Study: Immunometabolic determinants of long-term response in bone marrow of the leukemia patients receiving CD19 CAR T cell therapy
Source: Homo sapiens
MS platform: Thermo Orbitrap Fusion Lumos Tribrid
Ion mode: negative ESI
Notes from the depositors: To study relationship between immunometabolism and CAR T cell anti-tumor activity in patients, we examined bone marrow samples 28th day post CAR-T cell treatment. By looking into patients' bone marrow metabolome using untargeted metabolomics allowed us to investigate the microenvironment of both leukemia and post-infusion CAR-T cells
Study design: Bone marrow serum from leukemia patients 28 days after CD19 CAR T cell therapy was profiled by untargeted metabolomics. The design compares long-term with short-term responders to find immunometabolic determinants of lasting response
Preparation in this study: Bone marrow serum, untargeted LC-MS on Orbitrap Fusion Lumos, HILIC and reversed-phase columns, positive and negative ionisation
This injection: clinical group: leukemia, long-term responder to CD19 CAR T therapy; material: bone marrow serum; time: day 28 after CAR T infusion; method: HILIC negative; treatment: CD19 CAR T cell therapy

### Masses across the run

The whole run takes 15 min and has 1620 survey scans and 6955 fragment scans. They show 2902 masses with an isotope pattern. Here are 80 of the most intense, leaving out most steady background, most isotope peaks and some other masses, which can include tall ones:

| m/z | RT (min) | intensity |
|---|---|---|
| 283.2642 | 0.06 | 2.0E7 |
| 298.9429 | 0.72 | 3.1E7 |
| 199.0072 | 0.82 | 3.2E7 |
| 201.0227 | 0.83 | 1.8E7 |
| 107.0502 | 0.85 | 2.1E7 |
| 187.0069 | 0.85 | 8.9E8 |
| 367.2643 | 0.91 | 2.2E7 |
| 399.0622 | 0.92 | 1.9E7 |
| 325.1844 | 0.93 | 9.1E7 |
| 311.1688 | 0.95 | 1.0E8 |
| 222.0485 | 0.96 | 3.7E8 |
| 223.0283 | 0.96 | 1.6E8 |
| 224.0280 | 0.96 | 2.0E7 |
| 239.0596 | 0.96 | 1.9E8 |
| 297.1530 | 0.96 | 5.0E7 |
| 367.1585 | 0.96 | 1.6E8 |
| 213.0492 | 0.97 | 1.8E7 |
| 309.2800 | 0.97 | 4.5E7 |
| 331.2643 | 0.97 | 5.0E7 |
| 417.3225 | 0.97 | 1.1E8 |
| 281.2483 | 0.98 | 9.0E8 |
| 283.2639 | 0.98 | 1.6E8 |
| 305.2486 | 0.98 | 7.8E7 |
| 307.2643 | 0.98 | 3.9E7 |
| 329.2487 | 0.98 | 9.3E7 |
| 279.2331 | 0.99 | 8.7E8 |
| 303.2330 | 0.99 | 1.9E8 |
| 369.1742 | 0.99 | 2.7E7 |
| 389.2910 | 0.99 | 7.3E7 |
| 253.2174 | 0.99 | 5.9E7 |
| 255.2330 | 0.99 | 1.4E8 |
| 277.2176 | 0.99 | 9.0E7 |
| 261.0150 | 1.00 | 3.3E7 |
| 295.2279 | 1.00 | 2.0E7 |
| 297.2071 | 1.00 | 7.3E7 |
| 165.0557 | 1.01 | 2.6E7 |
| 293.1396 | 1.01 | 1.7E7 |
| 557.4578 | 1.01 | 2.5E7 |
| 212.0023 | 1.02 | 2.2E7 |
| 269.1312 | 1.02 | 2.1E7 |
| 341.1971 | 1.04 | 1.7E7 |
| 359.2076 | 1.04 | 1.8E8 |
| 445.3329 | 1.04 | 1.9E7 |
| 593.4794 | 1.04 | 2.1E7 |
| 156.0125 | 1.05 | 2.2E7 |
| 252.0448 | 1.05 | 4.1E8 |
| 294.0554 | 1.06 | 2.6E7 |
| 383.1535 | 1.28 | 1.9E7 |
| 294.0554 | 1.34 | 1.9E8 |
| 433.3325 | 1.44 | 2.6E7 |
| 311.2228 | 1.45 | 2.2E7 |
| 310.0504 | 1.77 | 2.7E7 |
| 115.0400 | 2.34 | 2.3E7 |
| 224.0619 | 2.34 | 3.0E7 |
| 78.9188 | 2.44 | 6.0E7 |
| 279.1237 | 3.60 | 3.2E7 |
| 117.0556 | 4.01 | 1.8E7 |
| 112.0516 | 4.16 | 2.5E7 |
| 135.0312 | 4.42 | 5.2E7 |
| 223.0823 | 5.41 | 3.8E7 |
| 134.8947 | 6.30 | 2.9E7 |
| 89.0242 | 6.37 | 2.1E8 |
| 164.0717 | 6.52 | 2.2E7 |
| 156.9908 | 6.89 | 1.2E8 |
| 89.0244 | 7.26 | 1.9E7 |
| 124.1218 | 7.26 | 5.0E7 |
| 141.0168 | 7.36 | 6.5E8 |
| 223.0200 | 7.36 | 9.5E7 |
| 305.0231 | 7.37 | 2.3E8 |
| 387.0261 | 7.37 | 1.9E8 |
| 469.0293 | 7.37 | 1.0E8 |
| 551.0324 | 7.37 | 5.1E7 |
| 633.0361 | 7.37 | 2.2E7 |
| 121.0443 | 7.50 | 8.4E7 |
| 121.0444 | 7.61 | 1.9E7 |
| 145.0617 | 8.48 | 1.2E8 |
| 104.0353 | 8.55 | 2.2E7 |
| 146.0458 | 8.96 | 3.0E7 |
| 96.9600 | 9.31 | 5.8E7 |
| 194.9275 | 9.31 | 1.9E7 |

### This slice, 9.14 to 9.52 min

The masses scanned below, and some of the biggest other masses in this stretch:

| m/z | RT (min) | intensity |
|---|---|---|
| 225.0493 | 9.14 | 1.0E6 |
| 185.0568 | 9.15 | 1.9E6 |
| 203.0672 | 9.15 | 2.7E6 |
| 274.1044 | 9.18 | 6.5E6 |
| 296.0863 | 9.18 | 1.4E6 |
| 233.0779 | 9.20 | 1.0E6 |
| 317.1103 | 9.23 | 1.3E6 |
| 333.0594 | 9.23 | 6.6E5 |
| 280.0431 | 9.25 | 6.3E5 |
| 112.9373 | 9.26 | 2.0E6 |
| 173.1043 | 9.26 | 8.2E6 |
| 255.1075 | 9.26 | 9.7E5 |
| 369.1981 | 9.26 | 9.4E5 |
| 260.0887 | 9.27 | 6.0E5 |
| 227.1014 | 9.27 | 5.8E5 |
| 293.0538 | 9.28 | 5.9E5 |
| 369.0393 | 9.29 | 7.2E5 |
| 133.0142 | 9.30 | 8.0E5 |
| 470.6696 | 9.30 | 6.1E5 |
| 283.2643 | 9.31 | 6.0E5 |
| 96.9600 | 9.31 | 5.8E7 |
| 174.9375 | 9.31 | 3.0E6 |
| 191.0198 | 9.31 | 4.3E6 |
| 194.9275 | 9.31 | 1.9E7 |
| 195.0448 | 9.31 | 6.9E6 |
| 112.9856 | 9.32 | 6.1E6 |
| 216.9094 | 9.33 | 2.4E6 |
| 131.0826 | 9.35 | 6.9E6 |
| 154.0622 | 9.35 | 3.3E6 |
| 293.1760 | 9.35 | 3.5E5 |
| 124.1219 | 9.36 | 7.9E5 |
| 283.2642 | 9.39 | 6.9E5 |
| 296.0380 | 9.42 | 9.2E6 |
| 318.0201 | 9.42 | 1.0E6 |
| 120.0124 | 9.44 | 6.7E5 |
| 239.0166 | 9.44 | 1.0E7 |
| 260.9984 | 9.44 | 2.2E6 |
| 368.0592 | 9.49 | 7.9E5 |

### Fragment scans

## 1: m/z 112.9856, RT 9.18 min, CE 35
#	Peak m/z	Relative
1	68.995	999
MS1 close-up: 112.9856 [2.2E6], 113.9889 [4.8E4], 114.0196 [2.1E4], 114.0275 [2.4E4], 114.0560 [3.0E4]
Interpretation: Tentatively Trifluoroacetic acid, O=C(O)C(F)(F)F or a related isomer (C2HF3O2, [M-H]-). Class: Carboxylic acids and derivatives.
Chance of each structure for C2HF3O2 [M-H]-:
  Trifluoroacetic acid, O=C(O)C(F)(F)F: 0.49
  something else: 0.51
Annotated peaks:
  m/z 68.995 CF3- (CO2 lost)

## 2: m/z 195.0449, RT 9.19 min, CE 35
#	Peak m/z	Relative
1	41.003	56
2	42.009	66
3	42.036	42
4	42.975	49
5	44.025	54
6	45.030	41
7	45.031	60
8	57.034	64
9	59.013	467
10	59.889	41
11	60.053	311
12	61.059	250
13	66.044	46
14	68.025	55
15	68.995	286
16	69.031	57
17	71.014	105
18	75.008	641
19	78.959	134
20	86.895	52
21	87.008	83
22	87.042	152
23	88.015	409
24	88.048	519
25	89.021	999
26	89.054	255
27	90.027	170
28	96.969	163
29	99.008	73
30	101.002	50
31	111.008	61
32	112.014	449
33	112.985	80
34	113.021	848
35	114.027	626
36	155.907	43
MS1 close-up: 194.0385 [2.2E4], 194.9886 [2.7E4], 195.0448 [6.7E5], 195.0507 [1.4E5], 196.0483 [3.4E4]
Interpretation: Fragments with one fitting formula: 87.008 C3H3O3-, 75.008 C2H3O3-, 71.014 C3H3O2-, 68.025 C2H2N3-, 59.013 C2H3O2-, 57.034 C3H5O-, 41.003 C2HO-. No formula scored well. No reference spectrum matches.

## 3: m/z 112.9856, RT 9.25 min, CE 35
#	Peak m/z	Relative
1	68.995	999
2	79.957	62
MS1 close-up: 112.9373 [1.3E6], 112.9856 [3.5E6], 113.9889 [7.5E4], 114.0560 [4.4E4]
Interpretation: [M-H]- of C2HF3O2; best candidate, uncertain: Trifluoroacetic acid, O=C(O)C(F)(F)F. Class: Carboxylic acids and derivatives.
Chance of each structure for C2HF3O2 [M-H]-:
  Trifluoroacetic acid, O=C(O)C(F)(F)F: 0.65
  2,2-difluoro-2-hydroxyacetyl fluoride, O=C(F)C(O)(F)F: 0.08
  3,3,4-trifluorodioxetane, FC1OOC1(F)F: 0.04
  something else: 0.23
Annotated peaks:
  m/z 68.995 CF3- (CO2 lost)

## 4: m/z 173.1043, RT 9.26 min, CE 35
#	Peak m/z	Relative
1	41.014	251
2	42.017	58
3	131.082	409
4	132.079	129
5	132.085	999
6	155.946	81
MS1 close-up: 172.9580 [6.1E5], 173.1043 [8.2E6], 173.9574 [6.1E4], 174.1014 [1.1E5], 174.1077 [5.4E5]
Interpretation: Ion formula C6H13N4O2-; adduct and structure open. Some main peaks are unassigned, so the spectrum may be mixed.

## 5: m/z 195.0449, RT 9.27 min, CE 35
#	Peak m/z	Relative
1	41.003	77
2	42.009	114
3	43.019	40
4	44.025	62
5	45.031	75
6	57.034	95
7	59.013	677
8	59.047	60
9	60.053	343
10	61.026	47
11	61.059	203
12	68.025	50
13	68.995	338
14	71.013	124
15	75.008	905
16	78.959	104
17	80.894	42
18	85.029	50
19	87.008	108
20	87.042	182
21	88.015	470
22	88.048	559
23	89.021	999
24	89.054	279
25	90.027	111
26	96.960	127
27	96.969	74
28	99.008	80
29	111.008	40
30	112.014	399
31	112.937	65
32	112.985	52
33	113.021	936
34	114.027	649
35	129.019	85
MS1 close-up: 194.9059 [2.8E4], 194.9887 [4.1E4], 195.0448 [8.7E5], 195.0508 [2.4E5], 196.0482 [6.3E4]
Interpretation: Fragments with one fitting formula: 87.008 C3H3O3-, 85.029 C4H5O2-, 75.008 C2H3O3-, 71.013 C3H3O2-, 68.025 C2H2N3-, 59.013 C2H3O2-, 57.034 C3H5O-, 41.003 C2HO-. No formula scored well. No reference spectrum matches.

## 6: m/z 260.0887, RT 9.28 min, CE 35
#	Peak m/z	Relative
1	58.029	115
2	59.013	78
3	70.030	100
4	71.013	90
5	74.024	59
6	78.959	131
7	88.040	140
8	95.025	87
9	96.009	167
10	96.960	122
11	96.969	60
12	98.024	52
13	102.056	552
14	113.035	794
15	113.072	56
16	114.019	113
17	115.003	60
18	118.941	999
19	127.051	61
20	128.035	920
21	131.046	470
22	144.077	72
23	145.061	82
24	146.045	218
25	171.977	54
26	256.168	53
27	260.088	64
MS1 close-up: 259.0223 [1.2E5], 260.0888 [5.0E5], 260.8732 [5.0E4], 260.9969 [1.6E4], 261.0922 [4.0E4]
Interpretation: Ion formula C9H14N3O6-; adduct and structure open. Class: Carboxylic acids and derivatives.
Annotated peaks:
  m/z 58.029 C2H4NO-
  m/z 59.013 C2H3O2-
  m/z 70.030 C3H4NO-
  m/z 71.013 C3H3O2-
  m/z 74.024 C2H4NO2-
  m/z 88.040 C3H6NO2-
  m/z 95.025 C4H3N2O-
  m/z 96.009 C4H2NO2-
  m/z 98.024 C4H4NO2-
  m/z 102.056 C4H8NO2-
  m/z 113.035 C4H5N2O2-
  m/z 113.072 C5H9N2O-
  m/z 114.019 C4H4NO3-
  m/z 115.003 C4H3O4-
  m/z 127.051 C5H7N2O2-
  m/z 128.035 C5H6NO3-
  m/z 131.046 C4H7N2O3-
  m/z 144.077 C5H10N3O2-
  m/z 145.061 C5H9N2O3-
  m/z 146.045 C5H8NO4-
  m/z 260.088 precursor

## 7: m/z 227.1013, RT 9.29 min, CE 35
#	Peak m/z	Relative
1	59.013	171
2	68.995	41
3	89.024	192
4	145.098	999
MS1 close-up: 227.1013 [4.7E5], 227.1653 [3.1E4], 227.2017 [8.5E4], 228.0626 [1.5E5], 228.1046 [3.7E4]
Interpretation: Likely formula C7H16N2O2 ([M-H+HCOONa]-, ion C8H16N2NaO4-). Another ion of the same compound would help confirm this.
Annotated peaks:
  m/z 59.013 C2H3O2-
  m/z 68.995 CH2NaO2-
  m/z 89.024 C3H5O3-
  m/z 145.098 C6H13N2O2- (C2H3NaO2 lost)

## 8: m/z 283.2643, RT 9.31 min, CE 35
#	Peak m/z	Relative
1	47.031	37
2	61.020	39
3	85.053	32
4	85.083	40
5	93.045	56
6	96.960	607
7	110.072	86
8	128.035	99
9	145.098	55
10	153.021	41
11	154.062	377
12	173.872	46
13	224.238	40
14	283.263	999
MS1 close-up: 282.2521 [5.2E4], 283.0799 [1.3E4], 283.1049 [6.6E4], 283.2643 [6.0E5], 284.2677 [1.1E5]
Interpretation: Ion formula C18H35O2-; adduct and structure open. This scan alone may not settle the call.

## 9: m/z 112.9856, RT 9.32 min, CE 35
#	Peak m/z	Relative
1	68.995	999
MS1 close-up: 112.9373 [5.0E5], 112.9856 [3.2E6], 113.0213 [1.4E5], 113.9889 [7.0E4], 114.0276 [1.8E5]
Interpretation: [M-H]- of C2HF3O2, probably Trifluoroacetic acid, O=C(O)C(F)(F)F. Class: Carboxylic acids and derivatives.
Chance of each structure for C2HF3O2 [M-H]-:
  Trifluoroacetic acid, O=C(O)C(F)(F)F: 0.73
  2,2-difluoro-2-hydroxyacetyl fluoride, O=C(F)C(O)(F)F: 0.05
  3,3,4-trifluorodioxetane, FC1OOC1(F)F: 0.03
  something else: 0.19
Annotated peaks:
  m/z 68.995 CF3- (CO2 lost)

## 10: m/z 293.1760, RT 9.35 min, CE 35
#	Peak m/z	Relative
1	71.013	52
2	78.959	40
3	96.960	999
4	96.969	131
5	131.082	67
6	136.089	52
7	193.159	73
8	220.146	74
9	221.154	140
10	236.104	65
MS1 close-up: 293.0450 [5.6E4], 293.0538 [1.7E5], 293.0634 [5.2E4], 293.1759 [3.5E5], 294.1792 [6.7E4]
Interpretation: Likely formula C17H26O4 ([M-H]-, ion C17H25O4-). Some main peaks are unassigned, so the spectrum may be mixed.

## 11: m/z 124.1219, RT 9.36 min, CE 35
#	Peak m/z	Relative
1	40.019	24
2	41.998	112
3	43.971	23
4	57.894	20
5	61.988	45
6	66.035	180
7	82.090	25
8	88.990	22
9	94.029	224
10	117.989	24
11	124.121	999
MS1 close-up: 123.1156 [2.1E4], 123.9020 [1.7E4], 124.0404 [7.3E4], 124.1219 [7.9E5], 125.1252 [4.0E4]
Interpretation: No formula scored well. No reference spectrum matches.

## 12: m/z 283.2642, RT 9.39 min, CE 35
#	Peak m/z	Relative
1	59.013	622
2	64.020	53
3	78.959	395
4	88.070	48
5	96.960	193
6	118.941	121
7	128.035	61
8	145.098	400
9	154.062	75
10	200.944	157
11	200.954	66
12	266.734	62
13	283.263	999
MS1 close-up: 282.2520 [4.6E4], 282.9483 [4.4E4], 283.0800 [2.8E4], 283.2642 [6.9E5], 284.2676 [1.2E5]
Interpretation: Likely formula C18H36O2 ([M-H]-, ion C18H35O2-).

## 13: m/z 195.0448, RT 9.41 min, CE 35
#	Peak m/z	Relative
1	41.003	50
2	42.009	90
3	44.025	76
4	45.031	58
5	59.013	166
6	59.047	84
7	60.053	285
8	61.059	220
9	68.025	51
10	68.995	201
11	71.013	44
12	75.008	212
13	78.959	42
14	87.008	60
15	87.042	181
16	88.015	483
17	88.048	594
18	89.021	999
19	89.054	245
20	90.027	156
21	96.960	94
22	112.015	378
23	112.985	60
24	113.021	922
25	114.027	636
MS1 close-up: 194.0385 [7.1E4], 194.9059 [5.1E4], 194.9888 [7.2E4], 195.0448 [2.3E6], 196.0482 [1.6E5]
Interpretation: Fragments with one fitting formula: 87.008 C3H3O3-, 75.008 C2H3O3-, 68.025 C2H2N3-, 59.013 C2H3O2-, 41.003 C2HO-. No formula scored well. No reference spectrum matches.

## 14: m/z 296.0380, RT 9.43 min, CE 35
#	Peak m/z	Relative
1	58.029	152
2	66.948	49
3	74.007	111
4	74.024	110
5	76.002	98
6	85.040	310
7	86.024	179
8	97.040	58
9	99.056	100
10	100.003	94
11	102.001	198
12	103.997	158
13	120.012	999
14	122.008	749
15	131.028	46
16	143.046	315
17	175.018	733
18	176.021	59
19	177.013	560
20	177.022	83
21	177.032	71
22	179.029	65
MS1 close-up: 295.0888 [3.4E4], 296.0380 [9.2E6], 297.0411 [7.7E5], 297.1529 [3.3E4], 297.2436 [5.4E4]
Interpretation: [M-H]- of C8H15N3O5S2; probably Cystinylglycine, NC(CSSCC(N)C(=O)NCC(=O)O)C(=O)O or a near isomer. Class: Carboxylic acids and derivatives.
Chance of each structure for C8H15N3O5S2 [M-H]-:
  Cystinylglycine, NC(CSSCC(N)C(=O)NCC(=O)O)C(=O)O: 0.46
  something else: 0.54
Annotated peaks:
  m/z 58.029 C2H4NO-
  m/z 74.007 C2H4NS-
  m/z 74.024 C2H4NO2-
  m/z 85.040 C3H5N2O-
  m/z 86.024 C3H4NO2-
  m/z 97.040 C4H5N2O-
  m/z 99.056 C4H7N2O-
  m/z 100.003 C3H2NO3-
  m/z 102.001 C3H4NOS-
  m/z 120.012 C3H6NO2S-
  m/z 131.028 C4H7N2OS-
  m/z 143.046 C5H7N2O3-
  m/z 175.018 C5H7N2O3S-
  m/z 177.032 C5H9N2O3S-

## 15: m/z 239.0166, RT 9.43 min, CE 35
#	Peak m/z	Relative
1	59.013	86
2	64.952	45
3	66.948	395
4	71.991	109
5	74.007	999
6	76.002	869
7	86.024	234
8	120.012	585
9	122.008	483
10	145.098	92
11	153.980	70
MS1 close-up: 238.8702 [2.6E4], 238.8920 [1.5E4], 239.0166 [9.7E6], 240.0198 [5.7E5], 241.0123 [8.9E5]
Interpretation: [M-H]- of C6H12N2O4S2, probably Cystine, NC(CSSCC(N)C(=O)O)C(=O)O. Class: Carboxylic acids and derivatives.
Chance of each structure for C6H12N2O4S2 [M-H]-:
  Cystine, NC(CSSCC(N)C(=O)O)C(=O)O: 0.73
  something else: 0.27
Annotated peaks:
  m/z 59.013 C2H3O2- acetate or sugar cross-ring ion
  m/z 64.952 HS2-
  m/z 71.991 C2H2NS-
  m/z 74.007 C2H4NS-
  m/z 86.024 C3H4NO2-
  m/z 120.012 C3H6NO2S-

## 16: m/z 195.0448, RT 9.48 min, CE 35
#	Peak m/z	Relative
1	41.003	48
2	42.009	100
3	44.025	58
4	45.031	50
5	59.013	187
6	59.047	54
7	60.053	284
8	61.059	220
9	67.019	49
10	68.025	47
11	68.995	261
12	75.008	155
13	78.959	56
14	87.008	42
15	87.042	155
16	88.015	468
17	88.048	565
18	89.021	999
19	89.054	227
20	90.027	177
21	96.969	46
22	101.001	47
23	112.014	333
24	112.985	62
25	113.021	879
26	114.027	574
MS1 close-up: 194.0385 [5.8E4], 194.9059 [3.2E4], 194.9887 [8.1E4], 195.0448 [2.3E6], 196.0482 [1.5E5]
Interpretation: Fragments with one fitting formula: 75.008 C2H3O3-, 59.013 C2H3O2-. No formula scored well. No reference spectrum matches.

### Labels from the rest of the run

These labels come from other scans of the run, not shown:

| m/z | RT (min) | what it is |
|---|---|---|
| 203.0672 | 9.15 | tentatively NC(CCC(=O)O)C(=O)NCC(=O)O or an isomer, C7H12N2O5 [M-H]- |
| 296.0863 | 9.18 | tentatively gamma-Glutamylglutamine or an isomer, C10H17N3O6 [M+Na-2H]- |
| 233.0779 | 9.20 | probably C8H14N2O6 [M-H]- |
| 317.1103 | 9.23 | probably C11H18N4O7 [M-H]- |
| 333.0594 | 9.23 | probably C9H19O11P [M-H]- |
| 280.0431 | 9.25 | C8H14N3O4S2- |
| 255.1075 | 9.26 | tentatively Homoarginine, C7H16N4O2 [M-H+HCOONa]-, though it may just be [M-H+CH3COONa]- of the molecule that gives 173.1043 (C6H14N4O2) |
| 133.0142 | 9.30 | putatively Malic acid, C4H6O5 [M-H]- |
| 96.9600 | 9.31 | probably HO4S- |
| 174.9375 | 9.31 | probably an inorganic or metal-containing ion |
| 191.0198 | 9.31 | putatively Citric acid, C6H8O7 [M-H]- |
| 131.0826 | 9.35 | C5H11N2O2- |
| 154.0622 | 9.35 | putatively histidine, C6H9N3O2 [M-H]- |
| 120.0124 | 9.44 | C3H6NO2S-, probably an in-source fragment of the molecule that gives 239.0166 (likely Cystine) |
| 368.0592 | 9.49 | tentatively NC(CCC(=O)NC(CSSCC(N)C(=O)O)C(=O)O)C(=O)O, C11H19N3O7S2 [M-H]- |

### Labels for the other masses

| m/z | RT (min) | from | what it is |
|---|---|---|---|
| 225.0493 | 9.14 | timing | probably [M+Na-2H]- of the molecule that gives 203.0672 (tentatively NC(CCC(=O)O)C(=O)NCC(=O)O or an isomer) |
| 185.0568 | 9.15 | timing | probably [M-H-H2O]- of the molecule that gives 203.0672 (tentatively NC(CCC(=O)O)C(=O)NCC(=O)O or an isomer) |
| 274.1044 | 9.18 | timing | probably [M-H]- of the molecule that gives 296.0863 (tentatively gamma-Glutamylglutamine or an isomer) |
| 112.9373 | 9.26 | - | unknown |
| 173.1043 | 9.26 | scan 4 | probably C6H13N4O2- (the spectrum may be mixed), which with 369.1981 fits [M-H]- of C6H14N4O2 |
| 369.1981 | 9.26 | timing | probably [2M+Na-2H]- of the molecule that gives 173.1043 (C6H14N4O2) |
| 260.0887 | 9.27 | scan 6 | C9H14N3O6- |
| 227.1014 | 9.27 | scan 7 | probably C7H16N2O2 [M-H+HCOONa]- |
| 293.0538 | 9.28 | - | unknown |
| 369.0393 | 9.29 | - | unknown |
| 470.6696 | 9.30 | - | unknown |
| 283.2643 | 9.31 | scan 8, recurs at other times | probably C18H35O2- (perhaps background, or a peak's tail) |
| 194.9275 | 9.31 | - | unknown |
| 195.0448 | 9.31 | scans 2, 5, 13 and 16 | unknown |
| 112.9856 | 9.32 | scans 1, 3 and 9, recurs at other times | likely Trifluoroacetic acid, C2HF3O2 [M-H]-, usually a lab contaminant (perhaps background, or a peak's tail) |
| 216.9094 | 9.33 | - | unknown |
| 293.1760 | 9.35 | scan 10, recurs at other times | probably C17H26O4 [M-H]- (the spectrum may be mixed) (perhaps background, or a peak's tail) |
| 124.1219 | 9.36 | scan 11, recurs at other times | unknown (perhaps background, or a peak's tail) |
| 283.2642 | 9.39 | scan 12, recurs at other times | probably C18H36O2 [M-H]- (perhaps background, or a peak's tail) |
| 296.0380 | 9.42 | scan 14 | likely Cystinylglycine or an isomer, C8H15N3O5S2 [M-H]- |
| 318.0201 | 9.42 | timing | probably [M+Na-2H]- of the molecule that gives 296.0380 (likely Cystinylglycine or an isomer) |
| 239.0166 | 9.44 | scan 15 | likely Cystine, C6H12N2O4S2 [M-H]- |
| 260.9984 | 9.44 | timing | probably [M+Na-2H]- of the molecule that gives 239.0166 (likely Cystine) |

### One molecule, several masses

- At 9.15 min, 3 masses probably come from one molecule, tentatively NC(CCC(=O)O)C(=O)NCC(=O)O or an isomer (C7H12N2O5): 203.0672 [M-H]-, 225.0493 [M+Na-2H]- and 185.0568 [M-H-H2O]-.
- At 9.18 min, 2 masses probably come from one molecule, tentatively gamma-Glutamylglutamine or an isomer (C10H17N3O6): 296.0863 [M+Na-2H]- and 274.1044 [M-H]-.
- At 9.26 min, 2 masses probably come from one molecule, C6H14N4O2: 173.1043 [M-H]- and 369.1981 [2M+Na-2H]-.
- At 9.42 min, 2 masses probably come from one molecule, likely Cystinylglycine or an isomer (C8H15N3O5S2): 296.0380 [M-H]- and 318.0201 [M+Na-2H]-.
- At 9.44 min, 3 masses probably come from one molecule, likely Cystine (C6H12N2O4S2): 239.0166 [M-H]-, 260.9984 [M+Na-2H]- and 120.0124 fragment.